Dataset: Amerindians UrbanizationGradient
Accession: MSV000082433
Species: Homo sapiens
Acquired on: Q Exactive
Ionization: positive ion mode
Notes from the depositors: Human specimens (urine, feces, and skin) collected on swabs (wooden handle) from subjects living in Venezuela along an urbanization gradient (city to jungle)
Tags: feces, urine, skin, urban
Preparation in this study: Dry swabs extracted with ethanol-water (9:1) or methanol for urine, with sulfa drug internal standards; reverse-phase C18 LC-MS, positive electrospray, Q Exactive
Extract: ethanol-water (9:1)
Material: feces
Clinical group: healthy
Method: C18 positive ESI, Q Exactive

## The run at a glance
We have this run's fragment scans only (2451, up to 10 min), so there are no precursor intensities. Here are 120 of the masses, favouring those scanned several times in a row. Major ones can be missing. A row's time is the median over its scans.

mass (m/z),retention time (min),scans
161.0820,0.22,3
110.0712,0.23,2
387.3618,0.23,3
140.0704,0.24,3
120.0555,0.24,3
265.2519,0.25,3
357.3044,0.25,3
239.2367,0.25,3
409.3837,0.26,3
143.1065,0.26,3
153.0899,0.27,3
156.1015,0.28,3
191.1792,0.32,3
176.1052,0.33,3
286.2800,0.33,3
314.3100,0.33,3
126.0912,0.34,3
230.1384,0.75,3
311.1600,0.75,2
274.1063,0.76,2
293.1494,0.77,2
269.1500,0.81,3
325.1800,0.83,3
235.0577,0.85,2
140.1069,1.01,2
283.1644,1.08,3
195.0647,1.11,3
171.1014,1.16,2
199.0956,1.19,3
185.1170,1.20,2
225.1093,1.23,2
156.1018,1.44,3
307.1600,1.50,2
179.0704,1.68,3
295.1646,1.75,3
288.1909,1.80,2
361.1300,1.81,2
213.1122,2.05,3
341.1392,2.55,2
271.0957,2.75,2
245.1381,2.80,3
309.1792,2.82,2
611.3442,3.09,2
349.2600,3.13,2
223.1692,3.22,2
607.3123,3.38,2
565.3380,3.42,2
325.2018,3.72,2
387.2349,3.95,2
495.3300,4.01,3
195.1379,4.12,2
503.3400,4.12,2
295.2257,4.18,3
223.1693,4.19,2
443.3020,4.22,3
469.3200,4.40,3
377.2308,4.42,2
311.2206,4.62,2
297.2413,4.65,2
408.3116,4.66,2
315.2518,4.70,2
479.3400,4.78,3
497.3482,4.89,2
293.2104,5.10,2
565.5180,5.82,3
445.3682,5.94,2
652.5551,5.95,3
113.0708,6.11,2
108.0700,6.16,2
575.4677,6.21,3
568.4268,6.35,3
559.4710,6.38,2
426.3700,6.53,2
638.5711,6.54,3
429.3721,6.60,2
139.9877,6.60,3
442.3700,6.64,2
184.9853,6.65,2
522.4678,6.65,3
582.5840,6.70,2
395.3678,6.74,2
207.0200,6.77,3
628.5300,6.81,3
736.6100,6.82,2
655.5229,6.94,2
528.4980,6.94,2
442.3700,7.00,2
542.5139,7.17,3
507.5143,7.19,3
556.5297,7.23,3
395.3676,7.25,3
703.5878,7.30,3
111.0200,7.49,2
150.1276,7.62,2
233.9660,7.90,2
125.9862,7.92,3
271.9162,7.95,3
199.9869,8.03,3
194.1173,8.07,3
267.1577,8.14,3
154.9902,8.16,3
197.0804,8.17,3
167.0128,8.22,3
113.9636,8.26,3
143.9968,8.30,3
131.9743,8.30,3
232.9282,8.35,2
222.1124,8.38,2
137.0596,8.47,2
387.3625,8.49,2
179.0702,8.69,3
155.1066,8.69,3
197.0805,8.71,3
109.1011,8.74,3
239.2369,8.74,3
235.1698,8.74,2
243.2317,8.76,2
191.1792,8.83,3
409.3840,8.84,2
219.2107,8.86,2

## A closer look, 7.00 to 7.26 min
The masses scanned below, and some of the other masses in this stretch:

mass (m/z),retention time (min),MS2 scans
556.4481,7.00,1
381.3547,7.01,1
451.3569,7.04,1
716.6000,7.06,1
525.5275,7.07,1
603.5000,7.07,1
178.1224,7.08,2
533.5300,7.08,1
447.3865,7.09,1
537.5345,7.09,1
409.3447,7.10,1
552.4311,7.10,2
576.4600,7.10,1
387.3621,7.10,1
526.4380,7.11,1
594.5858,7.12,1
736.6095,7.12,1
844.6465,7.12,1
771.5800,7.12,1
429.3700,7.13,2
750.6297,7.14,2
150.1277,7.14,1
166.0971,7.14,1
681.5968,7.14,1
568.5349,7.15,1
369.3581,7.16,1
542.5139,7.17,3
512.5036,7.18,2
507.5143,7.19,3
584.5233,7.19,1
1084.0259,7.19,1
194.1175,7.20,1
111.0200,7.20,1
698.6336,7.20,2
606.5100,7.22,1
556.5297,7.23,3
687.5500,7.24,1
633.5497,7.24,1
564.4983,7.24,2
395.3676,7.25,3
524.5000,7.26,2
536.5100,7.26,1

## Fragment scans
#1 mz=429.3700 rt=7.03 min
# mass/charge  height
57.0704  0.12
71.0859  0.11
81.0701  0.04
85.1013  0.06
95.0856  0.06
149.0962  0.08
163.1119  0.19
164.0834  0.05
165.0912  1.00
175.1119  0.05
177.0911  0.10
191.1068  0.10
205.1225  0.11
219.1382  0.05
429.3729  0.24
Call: Composition C29H49O2+; not identified further. Class: Prenol lipids.
Ranked candidates:
Cc1c(C)c2c(c(C)c1O)C=CC(C)(CCCC(C)CCCC(C)CCCC(C)C)O2 as [M+H]+: 0.12
Tocopherylquinone, CC1=C(C)C(=O)C(CCC(C)(O)CCCC(C)CCCC(C)CCCC(C)C)=C(C)C1=O as [M+H-H2O]+: 0.09
Cc1c(C)c2c(c(C)c1O)CCC(C)(CCCC(C)CCCC(C)CCCC(C)(C)O)O2 as [M+H-H2O]+: 0.04
13-hydroxy-alpha-tocopherol, Cc1c(C)c2c(c(C)c1O)CCC(C)(CCCC(C)CCCC(C)CCCC(C)CO)O2 as [M+H-H2O]+: 0.03
something else: 0.72
Peak formulas, by exact mass:
429.3729: precursor
219.1382: C14H19O2+
205.1225: C13H17O2+
191.1068: C12H15O2+
177.0911: C11H13O2+
175.1119: C12H15O+
165.0912: C10H13O2+
163.1119: C11H15O+
149.0962: C10H13O+
95.0856: C7H11+
85.1013: C6H13+
81.0701: C6H9+
71.0859: C5H11+
57.0704: C4H9+

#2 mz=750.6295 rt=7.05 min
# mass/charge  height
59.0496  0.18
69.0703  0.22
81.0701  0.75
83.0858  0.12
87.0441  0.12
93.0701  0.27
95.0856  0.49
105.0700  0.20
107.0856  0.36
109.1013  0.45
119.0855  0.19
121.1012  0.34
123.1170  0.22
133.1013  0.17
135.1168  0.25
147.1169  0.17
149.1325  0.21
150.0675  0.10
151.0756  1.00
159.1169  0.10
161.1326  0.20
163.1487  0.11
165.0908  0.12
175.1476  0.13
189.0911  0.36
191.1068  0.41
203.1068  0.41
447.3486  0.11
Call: By mass alone: 163.1487 C12H19+, 161.1326 C12H17+, 159.1169 C12H15+, 149.1325 C11H17+, 147.1169 C11H15+, 123.1170 C9H15+, 119.0855 C9H11+, 109.1013 C8H13+, 107.0856 C8H11+, 105.0700 C8H9+, 95.0856 C7H11+, 93.0701 C7H9+, 87.0441 C4H7O2+, 83.0858 C6H11+, 81.0701 C6H9+, 69.0703 C5H9+, 59.0496 C3H7O+. Ranked ion formulas (unconfirmed): C49H85NO2P+ 0.14. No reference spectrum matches.

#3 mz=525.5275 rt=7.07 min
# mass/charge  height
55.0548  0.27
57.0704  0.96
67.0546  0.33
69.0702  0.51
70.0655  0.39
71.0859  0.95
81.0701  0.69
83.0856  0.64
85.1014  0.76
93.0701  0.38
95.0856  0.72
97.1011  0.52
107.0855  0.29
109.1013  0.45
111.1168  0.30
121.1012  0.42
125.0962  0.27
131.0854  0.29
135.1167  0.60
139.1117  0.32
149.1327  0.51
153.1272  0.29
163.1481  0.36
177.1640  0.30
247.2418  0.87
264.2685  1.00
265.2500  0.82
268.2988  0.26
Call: By mass alone: 163.1481 C12H19+, 149.1327 C11H17+, 131.0854 C10H11+, 111.1168 C8H15+, 109.1013 C8H13+, 107.0855 C8H11+, 97.1011 C7H13+, 95.0856 C7H11+, 93.0701 C7H9+, 85.1014 C6H13+, 83.0856 C6H11+, 81.0701 C6H9+, 71.0859 C5H11+, 70.0655 C4H8N+, 69.0702 C5H9+, 67.0546 C5H7+, 57.0704 C4H9+, 55.0548 C4H7+. Possible markers: 70.0655 (proline immonium). Formula: undetermined. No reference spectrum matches.

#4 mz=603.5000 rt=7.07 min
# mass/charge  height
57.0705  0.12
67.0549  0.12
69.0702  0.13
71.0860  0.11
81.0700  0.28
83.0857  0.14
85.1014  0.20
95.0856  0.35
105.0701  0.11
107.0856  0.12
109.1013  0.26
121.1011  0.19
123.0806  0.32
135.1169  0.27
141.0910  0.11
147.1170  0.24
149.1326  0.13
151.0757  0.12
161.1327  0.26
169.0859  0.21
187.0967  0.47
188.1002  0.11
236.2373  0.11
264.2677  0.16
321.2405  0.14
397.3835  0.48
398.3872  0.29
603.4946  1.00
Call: Ion formula probably C38H67O5+. A better scan would help confirm this.
Peak formulas, by exact mass:
603.4946: precursor
397.3835: C29H49+
321.2405: C20H33O3+
187.0967: C9H15O4+
169.0859: C9H13O3+
161.1327: C12H17+
151.0757: C9H11O2+
149.1326: C11H17+
147.1170: C11H15+
141.0910: C8H13O2+
123.0806: C8H11O+
109.1013: C8H13+
107.0856: C8H11+
105.0701: C8H9+
95.0856: C7H11+
85.1014: C6H13+
83.0857: C6H11+
81.0700: C6H9+
71.0860: C5H11+
69.0702: C5H9+
67.0549: C5H7+
57.0705: C4H9+

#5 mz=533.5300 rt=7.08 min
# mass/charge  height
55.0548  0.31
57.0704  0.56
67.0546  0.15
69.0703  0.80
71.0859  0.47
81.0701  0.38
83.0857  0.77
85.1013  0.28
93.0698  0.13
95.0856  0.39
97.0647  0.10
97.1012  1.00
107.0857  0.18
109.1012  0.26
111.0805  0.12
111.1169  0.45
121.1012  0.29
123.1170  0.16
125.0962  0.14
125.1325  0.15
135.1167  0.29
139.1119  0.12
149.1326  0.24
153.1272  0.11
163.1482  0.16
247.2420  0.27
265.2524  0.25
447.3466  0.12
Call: Ion formula probably C36H69O2+.
Peak formulas, by exact mass:
265.2524: C18H33O+
247.2420: C18H31+
163.1482: C12H19+
153.1272: C10H17O+
149.1326: C11H17+
139.1119: C9H15O+
125.1325: C9H17+
125.0962: C8H13O+
123.1170: C9H15+
111.1169: C8H15+
111.0805: C7H11O+
109.1012: C8H13+
107.0857: C8H11+
97.1012: C7H13+
97.0647: C6H9O+
95.0856: C7H11+
93.0698: C7H9+
85.1013: C6H13+
83.0857: C6H11+
81.0701: C6H9+
71.0859: C5H11+
69.0703: C5H9+
67.0546: C5H7+
57.0704: C4H9+
55.0548: C4H7+

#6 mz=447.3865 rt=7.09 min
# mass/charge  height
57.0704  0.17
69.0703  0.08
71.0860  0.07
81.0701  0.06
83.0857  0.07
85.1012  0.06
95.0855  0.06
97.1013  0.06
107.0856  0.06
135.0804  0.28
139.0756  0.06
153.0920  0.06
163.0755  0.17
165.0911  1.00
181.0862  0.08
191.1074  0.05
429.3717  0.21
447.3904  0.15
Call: C29H51O3+; most likely C29H50O3 as [M+H]+. No structure assigned.
Ranked candidates for C29H50O3 [M+H]+:
Tocopherylquinone, CC1=C(C)C(=O)C(CCC(C)(O)CCCC(C)CCCC(C)CCCC(C)C)=C(C)C1=O: 0.50
CC1=C(C)C(=O)C2(CCC(C)CCCC(C)CCCC(C)CCCC(C)C)OC2(C)C1=O: 0.06
CC1=C(C)C2=C(CCC(C)(CCCC(C)CCCC(C)CCCC(C)C)O2)C(C)(O)C1=O: 0.06
Cc1c(O)c(C)c2c(c1CO)OC(C)(CCCC(C)CCCC(C)CCCC(C)C)CC2: 0.05
CC1=C(C)C(C)(O)C(=O)C2=C1OC(C)(CCCC(C)CCCC(C)CCCC(C)C)CC2: 0.04
something else: 0.29
Peak formulas, by exact mass:
429.3717: C29H49O2+ (loss of H2O)
191.1074: C12H15O2+
181.0862: C10H13O3+
165.0911: C10H13O2+
163.0755: C10H11O2+
153.0920: C9H13O2+
139.0756: C8H11O2+
135.0804: C9H11O+
107.0856: C8H11+
97.1013: C7H13+
95.0855: C7H11+
85.1012: C6H13+
83.0857: C6H11+
81.0701: C6H9+
71.0860: C5H11+
69.0703: C5H9+
57.0704: C4H9+

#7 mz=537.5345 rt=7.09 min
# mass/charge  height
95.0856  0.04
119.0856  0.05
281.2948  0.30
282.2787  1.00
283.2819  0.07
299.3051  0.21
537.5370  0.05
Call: Likely N-[2-(hexadecanoylamino)ethyl]hexadecanamide, CCCCCCCCCCCCCCCC(=O)NCCNC(=O)CCCCCCCCCCCCCCC or a close isomer (C34H68N2O2, [M+H]+). Class: Fatty Acyls.
Peak formulas, by exact mass:
537.5370: precursor
299.3051: C18H39N2O+
282.2787: C18H36NO+
281.2948: C18H37N2+
119.0856: C9H11+
95.0856: C7H11+

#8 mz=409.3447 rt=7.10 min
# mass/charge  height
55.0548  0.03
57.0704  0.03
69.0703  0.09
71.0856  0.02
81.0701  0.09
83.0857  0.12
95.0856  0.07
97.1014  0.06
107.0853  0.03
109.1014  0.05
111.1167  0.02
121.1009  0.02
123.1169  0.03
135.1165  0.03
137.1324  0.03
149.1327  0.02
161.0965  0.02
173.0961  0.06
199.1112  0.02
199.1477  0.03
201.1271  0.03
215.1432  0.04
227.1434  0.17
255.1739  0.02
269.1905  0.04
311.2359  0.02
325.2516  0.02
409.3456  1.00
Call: Composition C29H45O+; not identified further. Class: Steroids and steroid derivatives. A better scan would help confirm this.
Ranked candidates:
CCC(C=CC(C)C1CCC2C3CC(=O)C4=CC=CCC4(C)C3CCC12C)C(C)C as [M+H]+: 0.07
CCC(C=CC(C)C1CCC2C3C(=O)C=C4C=CCCC4(C)C3CCC12C)C(C)C as [M+H]+: 0.05
CCC(C=CC(C)C1CCC2C3C=CC4(OO)CC(O)CCC4(C)C3CCC12C)C(C)C as [M+H-2H2O]+: 0.03
something else: 0.85
Peak formulas, by exact mass:
409.3456: precursor
325.2516: C23H33O+ (loss of C6H12)
311.2359: C22H31O+ (loss of C7H14)
269.1905: C19H25O+
255.1739: C18H23O+
227.1434: C16H19O+
215.1432: C15H19O+
201.1271: C14H17O+
199.1477: C15H19+
199.1112: C14H15O+
173.0961: C12H13O+
161.0965: C11H13O+
149.1327: C11H17+
137.1324: C10H17+
123.1169: C9H15+
111.1167: C8H15+
109.1014: C8H13+
107.0853: C8H11+
97.1014: C7H13+
95.0856: C7H11+
83.0857: C6H11+
81.0701: C6H9+
71.0856: C5H11+
69.0703: C5H9+
57.0704: C4H9+
55.0548: C4H7+

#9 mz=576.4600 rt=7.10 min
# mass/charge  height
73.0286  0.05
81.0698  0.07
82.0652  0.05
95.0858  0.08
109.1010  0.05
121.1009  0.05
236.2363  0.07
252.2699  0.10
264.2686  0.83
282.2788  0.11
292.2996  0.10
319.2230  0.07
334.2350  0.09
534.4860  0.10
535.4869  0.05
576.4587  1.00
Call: [M+Na]+ of C33H63NO5; a weak lead is CC(C)CCCCCCCCCCCC(=O)OC(CCCCCCCCCCC(C)C)CC(=O)NCC(=O)O or something close to it. Class: Carboxylic acids and derivatives. Another ion of the same compound would help confirm this.
Peak formulas, by exact mass:
576.4587: precursor
334.2350: C18H33NNaO3+
319.2230: C18H32NaO3+
282.2788: C18H36NO+
264.2686: C18H34N+
252.2699: C17H34N+
109.1010: C8H13+
95.0858: C7H11+
82.0652: C5H8N+
81.0698: C6H9+
73.0286: C3H5O2+

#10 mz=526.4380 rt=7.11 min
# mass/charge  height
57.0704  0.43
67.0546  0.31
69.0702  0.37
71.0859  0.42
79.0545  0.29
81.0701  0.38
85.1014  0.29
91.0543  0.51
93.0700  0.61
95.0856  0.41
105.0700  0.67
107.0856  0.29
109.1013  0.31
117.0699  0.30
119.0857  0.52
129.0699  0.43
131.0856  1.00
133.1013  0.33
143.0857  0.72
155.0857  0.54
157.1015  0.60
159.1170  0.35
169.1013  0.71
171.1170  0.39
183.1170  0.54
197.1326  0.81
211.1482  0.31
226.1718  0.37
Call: By mass alone: 171.1170 C13H15+, 169.1013 C13H13+, 159.1170 C12H15+, 157.1015 C12H13+, 155.0857 C12H11+, 143.0857 C11H11+, 131.0856 C10H11+, 129.0699 C10H9+, 119.0857 C9H11+, 117.0699 C9H9+, 109.1013 C8H13+, 107.0856 C8H11+, 105.0700 C8H9+, 95.0856 C7H11+, 93.0700 C7H9+, 91.0543 C7H7+, 85.1014 C6H13+, 81.0701 C6H9+, 79.0545 C6H7+, 71.0859 C5H11+, 69.0702 C5H9+, 67.0546 C5H7+, 57.0704 C4H9+. Possible markers: 91.0543 (benzyl or tropylium). Ranked ion formulas (unconfirmed): C38H56N+ 0.14; C31H61NO3P+ 0.14. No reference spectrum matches.

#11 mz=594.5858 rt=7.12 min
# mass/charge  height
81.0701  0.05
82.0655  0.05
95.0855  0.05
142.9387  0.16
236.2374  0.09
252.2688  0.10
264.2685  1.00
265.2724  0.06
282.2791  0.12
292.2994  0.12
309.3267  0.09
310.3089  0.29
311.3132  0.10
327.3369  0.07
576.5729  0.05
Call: Tentatively the lipid Cer 38:1;O2 (C38H75NO3, [M+H]+). A better scan would help confirm this.
Peak formulas, by exact mass:
576.5729: C38H74NO2+ (loss of H2O)
310.3089: C20H40NO+
292.2994: C20H38N+
282.2791: C18H36NO+
264.2685: C18H34N+
252.2688: C17H34N+
236.2374: C16H30N+
95.0855: C7H11+
82.0655: C5H8N+
81.0701: C6H9+

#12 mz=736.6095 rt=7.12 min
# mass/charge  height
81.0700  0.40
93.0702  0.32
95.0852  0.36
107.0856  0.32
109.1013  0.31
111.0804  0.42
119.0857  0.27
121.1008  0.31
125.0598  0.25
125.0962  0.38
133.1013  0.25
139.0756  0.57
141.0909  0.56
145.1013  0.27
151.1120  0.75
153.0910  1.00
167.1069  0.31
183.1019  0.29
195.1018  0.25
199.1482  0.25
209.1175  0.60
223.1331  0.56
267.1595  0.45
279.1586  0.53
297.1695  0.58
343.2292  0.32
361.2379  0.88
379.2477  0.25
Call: Ranked ion formulas (unconfirmed): C44H82NO7+ 0.55. Top candidate: [M+H]+ of C44H81NO7. Assuming C44H82NO7+: assigned product ions: 379.2477 C22H35O5+, 361.2379 C22H33O4+, 297.1695 C16H25O5+, 279.1586 C16H23O4+, 267.1595 C15H23O4+, 223.1331 C13H19O3+, 209.1175 C12H17O3+, 199.1482 C15H19+, 195.1018 C11H15O3+, 183.1019 C10H15O3+, 167.1069 C10H15O2+, 153.0910 C9H13O2+, 151.1120 C10H15O+, 145.1013 C11H13+, 141.0909 C8H13O2+, 139.0756 C8H11O2+, 125.0962 C8H13O+, 125.0598 C7H9O2+, 119.0857 C9H11+, 111.0804 C7H11O+, 109.1013 C8H13+, 107.0856 C8H11+, 95.0852 C7H11+, 93.0702 C7H9+, 81.0700 C6H9+. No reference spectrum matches.

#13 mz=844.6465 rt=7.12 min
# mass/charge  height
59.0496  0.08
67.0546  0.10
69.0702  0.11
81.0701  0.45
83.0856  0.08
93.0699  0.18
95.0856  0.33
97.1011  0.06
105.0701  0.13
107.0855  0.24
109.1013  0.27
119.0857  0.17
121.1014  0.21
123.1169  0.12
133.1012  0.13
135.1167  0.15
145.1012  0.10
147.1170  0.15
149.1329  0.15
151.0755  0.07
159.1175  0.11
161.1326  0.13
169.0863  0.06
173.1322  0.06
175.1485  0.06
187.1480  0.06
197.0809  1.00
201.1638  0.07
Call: By mass alone: 173.1322 C13H17+, 161.1326 C12H17+, 159.1175 C12H15+, 149.1329 C11H17+, 147.1170 C11H15+, 145.1012 C11H13+, 123.1169 C9H15+, 119.0857 C9H11+, 109.1013 C8H13+, 107.0855 C8H11+, 105.0701 C8H9+, 97.1011 C7H13+, 95.0856 C7H11+, 93.0699 C7H9+, 83.0856 C6H11+, 81.0701 C6H9+, 69.0702 C5H9+, 67.0546 C5H7+, 59.0496 C3H7O+. Formula: undetermined. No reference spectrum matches.

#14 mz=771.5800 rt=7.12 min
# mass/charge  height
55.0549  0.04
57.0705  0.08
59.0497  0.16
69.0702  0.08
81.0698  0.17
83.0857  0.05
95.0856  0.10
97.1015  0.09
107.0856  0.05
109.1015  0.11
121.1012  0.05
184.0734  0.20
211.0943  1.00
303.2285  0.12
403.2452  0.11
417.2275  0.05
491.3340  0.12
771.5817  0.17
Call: By mass alone: 109.1015 C8H13+, 97.1015 C7H13+, 95.0856 C7H11+, 81.0698 C6H9+, 69.0702 C5H9+, 59.0497 C3H7O+, 57.0705 C4H9+. Formula: undetermined. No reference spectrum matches.

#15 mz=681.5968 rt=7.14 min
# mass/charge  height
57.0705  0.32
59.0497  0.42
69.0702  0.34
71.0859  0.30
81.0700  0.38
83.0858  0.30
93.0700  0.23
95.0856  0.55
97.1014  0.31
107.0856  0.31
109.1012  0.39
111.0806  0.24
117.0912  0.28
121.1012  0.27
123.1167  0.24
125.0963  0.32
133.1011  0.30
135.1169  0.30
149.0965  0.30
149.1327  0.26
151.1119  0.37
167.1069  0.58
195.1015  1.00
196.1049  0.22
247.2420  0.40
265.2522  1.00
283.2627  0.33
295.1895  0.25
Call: By mass alone: 149.1327 C11H17+, 123.1167 C9H15+, 109.1012 C8H13+, 107.0856 C8H11+, 97.1014 C7H13+, 95.0856 C7H11+, 93.0700 C7H9+, 83.0858 C6H11+, 81.0700 C6H9+, 71.0859 C5H11+, 69.0702 C5H9+, 59.0497 C3H7O+, 57.0705 C4H9+. Formula: undetermined. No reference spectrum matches.

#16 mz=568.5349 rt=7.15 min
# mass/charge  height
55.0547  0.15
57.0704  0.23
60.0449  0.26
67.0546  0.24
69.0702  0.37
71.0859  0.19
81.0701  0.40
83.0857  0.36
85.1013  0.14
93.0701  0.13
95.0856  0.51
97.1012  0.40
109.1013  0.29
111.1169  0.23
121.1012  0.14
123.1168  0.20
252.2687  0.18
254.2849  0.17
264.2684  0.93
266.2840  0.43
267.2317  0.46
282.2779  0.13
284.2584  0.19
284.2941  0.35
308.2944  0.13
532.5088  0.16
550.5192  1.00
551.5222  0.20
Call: By mass alone: 123.1168 C9H15+, 111.1169 C8H15+, 109.1013 C8H13+, 97.1012 C7H13+, 95.0856 C7H11+, 93.0701 C7H9+, 85.1013 C6H13+, 83.0857 C6H11+, 81.0701 C6H9+, 71.0859 C5H11+, 69.0702 C5H9+, 67.0546 C5H7+, 60.0449 C2H6NO+, 57.0704 C4H9+, 55.0547 C4H7+. Formula: undetermined. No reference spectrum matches.

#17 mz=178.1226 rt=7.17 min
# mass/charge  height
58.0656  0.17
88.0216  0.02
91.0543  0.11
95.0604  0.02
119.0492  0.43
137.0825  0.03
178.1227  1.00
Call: Composition C11H16NO+; not identified further. Class: Benzene and substituted derivatives.
Ranked candidates for C11H16NO [M]+:
(3-formylphenyl)methyl-trimethylazanium, C[N+](C)(C)Cc1cccc(C=O)c1: 0.18
(2-formylphenyl)methyl-trimethylazanium, C[N+](C)(C)Cc1ccccc1C=O: 0.18
trimethyl(phenacyl)azanium, C[N+](C)(C)CC(=O)c1ccccc1: 0.16
(4-formylphenyl)methyl-trimethylazanium, C[N+](C)(C)Cc1ccc(C=O)cc1: 0.04
something else: 0.44
Peak formulas, by exact mass:
178.1227: precursor
119.0492: C8H7O+ (loss of C3H9N)
91.0543: C7H7+ (loss of C4H9NO)
58.0656: C3H8N+

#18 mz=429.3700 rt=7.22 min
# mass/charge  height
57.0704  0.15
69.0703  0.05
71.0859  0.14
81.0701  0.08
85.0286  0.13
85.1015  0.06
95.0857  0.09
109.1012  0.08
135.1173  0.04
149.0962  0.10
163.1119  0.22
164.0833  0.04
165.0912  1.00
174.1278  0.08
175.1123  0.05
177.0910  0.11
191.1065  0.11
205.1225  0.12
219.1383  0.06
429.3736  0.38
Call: Composition C29H49O2+; not identified further. Class: Prenol lipids.
Ranked candidates:
Cc1c(C)c2c(c(C)c1O)C=CC(C)(CCCC(C)CCCC(C)CCCC(C)C)O2 as [M+H]+: 0.12
Tocopherylquinone, CC1=C(C)C(=O)C(CCC(C)(O)CCCC(C)CCCC(C)CCCC(C)C)=C(C)C1=O as [M+H-H2O]+: 0.09
Cc1c(C)c2c(c(C)c1O)CCC(C)(CCCC(C)CCCC(C)CCCC(C)(C)O)O2 as [M+H-H2O]+: 0.04
13-hydroxy-alpha-tocopherol, Cc1c(C)c2c(c(C)c1O)CCC(C)(CCCC(C)CCCC(C)CCCC(C)CO)O2 as [M+H-H2O]+: 0.03
something else: 0.72
Peak formulas, by exact mass:
429.3736: precursor
219.1383: C14H19O2+
205.1225: C13H17O2+
191.1065: C12H15O2+
177.0910: C11H13O2+
175.1123: C12H15O+
165.0912: C10H13O2+
163.1119: C11H15O+
149.0962: C10H13O+
109.1012: C8H13+
95.0857: C7H11+
85.1015: C6H13+
85.0286: C4H5O2+
81.0701: C6H9+
71.0859: C5H11+
69.0703: C5H9+
57.0704: C4H9+

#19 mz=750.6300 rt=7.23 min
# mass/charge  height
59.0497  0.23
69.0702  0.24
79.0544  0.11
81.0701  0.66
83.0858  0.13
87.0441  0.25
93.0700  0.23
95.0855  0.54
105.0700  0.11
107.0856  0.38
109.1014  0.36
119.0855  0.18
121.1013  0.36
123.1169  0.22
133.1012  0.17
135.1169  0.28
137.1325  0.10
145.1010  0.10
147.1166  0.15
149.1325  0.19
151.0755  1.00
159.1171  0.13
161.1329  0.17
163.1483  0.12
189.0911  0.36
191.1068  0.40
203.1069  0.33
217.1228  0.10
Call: By mass alone: 163.1483 C12H19+, 161.1329 C12H17+, 159.1171 C12H15+, 149.1325 C11H17+, 147.1166 C11H15+, 145.1010 C11H13+, 137.1325 C10H17+, 123.1169 C9H15+, 119.0855 C9H11+, 109.1014 C8H13+, 107.0856 C8H11+, 105.0700 C8H9+, 95.0855 C7H11+, 93.0700 C7H9+, 87.0441 C4H7O2+, 83.0858 C6H11+, 81.0701 C6H9+, 79.0544 C6H7+, 69.0702 C5H9+, 59.0497 C3H7O+. Ranked ion formulas (unconfirmed): C49H85NO2P+ 0.13. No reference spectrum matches.

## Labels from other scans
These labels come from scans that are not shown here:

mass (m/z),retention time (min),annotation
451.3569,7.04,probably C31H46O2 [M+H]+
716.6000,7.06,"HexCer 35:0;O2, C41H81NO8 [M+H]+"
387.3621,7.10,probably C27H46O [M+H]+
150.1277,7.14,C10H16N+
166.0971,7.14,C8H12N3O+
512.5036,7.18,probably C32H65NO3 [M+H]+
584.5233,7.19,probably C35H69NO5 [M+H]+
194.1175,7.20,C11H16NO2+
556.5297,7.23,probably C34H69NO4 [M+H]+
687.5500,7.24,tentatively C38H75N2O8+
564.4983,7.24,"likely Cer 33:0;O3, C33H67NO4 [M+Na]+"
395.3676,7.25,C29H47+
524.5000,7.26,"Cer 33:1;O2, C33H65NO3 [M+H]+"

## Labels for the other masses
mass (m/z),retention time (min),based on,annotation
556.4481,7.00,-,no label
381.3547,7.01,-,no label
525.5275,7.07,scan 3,no label
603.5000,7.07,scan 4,tentatively C38H67O5+
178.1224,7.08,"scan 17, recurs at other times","C11H16NO+ (perhaps background, or a peak's tail)"
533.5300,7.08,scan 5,tentatively C36H69O2+
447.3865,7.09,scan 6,probably C29H50O3 [M+H]+
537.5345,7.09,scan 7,"likely N-[2-(hexadecanoylamino)ethyl]hexadecanamide or an isomer, C34H68N2O2 [M+H]+, usually a lab contaminant"
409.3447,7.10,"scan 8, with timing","probably C29H45O+, though it may just be [M+Na]+ of the molecule that gives 387.3621 (C27H46O)"
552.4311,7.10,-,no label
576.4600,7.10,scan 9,"tentatively CC(C)CCCCCCCCCCCC(=O)OC(CCCCCCCCCCC(C)C)CC(=O)NCC(=O)O or an isomer, C33H63NO5 [M+Na]+"
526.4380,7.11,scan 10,no label
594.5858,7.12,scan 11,"tentatively Cer 38:1;O2, C38H75NO3 [M+H]+"
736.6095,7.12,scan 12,no label
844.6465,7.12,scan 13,no label
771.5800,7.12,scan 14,no label
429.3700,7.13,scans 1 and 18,C29H49O2+
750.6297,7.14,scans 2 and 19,no label
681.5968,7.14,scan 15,no label
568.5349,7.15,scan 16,no label
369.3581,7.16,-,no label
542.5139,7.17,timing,probably [M+H]+ of the molecule that gives 564.4983 (likely Cer 33:0;O3)
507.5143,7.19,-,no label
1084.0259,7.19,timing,probably [2M+H]+ of the molecule that gives 564.4983 (likely Cer 33:0;O3)
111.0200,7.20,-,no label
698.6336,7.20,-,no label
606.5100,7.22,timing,probably [M+Na]+ of the molecule that gives 584.5233 (C35H69NO5)
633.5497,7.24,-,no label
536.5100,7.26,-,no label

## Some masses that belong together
- At 7.19 min, 2 masses probably come from one molecule, C35H69NO5: 584.5233 [M+H]+ and 606.5100 [M+Na]+.
- At 7.24 min, 3 masses probably come from one molecule, likely Cer 33:0;O3 (C33H67NO4): 564.4983 [M+Na]+, 542.5139 [M+H]+ and 1084.0259 [2M+H]+.